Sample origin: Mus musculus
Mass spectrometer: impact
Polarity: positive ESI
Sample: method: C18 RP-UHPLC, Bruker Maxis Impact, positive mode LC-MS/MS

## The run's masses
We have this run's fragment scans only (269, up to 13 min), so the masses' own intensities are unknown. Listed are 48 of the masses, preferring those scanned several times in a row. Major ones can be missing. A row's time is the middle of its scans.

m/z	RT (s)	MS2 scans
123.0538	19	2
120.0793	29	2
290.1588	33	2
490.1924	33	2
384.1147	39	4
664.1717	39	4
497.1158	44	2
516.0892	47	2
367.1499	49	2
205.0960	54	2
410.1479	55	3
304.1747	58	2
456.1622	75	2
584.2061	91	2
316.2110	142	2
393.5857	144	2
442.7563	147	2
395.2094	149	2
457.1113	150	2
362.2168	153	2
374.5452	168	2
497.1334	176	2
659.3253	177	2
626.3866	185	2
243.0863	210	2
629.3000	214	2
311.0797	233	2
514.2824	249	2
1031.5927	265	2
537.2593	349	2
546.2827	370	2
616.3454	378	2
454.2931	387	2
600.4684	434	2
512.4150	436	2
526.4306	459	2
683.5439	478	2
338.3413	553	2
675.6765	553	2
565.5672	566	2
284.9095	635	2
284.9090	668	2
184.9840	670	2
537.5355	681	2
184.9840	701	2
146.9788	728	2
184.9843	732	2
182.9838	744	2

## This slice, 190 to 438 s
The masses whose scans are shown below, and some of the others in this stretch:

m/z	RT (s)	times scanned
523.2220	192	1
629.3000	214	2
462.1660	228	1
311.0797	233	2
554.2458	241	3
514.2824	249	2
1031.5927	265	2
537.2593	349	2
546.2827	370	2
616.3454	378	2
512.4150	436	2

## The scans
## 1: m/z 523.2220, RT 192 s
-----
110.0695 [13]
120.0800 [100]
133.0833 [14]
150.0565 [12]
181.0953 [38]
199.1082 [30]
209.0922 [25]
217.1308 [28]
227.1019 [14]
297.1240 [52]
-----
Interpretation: Ion C24H35N4O7S+, likely [M+H]+ of C24H34N4O7S; structure open.
Chance of each structure for C24H34N4O7S [M+H]+:
- CSCCC(NC(=O)C(Cc1ccccc1)NC(=O)C1CCCN1C(=O)C(N)CCC(=O)O)C(=O)O (in silico): 0.23
- not listed: 0.77
Peaks:
- m/z 227.1019 C10H15N2O4+
- m/z 217.1308 C13H17N2O+
- m/z 209.0922 C7H17N2O3S+
- m/z 199.1082 C12H13N3+•
- m/z 181.0953 C9H13N2O2+
- m/z 150.0565 C5H12NO2S+
- m/z 120.0800 C8H10N+
- m/z 110.0695 C5H8N3+

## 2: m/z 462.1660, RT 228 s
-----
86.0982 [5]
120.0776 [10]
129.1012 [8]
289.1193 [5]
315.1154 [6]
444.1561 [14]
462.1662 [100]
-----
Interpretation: Level 4: C23H21FN7O3+.
Peaks:
- m/z 462.1662 C23H21FN7O3+ (precursor)
- m/z 444.1561 C23H19FN7O2+ (loss of H2O)
- m/z 129.1012 C6H13N2O+

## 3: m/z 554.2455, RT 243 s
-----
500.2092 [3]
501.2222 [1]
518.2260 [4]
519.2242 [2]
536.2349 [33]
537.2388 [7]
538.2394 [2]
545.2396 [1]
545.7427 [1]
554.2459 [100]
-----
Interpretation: C28H31F3N7O2+ fits the precursor's mass; [M+H]+ of C28H30F3N7O2. Structure not assigned.
Peaks:
- m/z 554.2459 C28H31F3N7O2+ (precursor)
- m/z 536.2349 C28H29F3N7O+ (loss of H2O)
- m/z 519.2242 C28H29F2N6O2+ (loss of H2FN)
- m/z 518.2260 C28H27F3N7+ (loss of 2 H2O)

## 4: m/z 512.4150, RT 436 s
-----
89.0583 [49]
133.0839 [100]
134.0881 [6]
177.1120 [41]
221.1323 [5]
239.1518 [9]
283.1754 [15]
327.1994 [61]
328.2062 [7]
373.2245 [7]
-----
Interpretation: Ion formula C26H58NO8+; adduct and structure open.
Peaks:
- m/z 327.1994 C14H31O8+
- m/z 177.1120 C11H15NO+•
- m/z 133.0839 C6H13O3+
- m/z 89.0583 C4H9O2+

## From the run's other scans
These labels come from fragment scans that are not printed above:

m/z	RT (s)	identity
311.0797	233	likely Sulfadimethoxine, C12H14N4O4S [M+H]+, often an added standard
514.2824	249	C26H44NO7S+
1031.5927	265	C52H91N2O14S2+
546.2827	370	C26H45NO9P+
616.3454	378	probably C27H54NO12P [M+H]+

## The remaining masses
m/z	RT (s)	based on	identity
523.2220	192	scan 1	probably C24H34N4O7S [M+H]+
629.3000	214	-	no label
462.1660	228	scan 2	C23H21FN7O3+
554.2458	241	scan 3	probably C28H30F3N7O2 [M+H]+
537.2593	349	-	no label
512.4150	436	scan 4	C26H58NO8+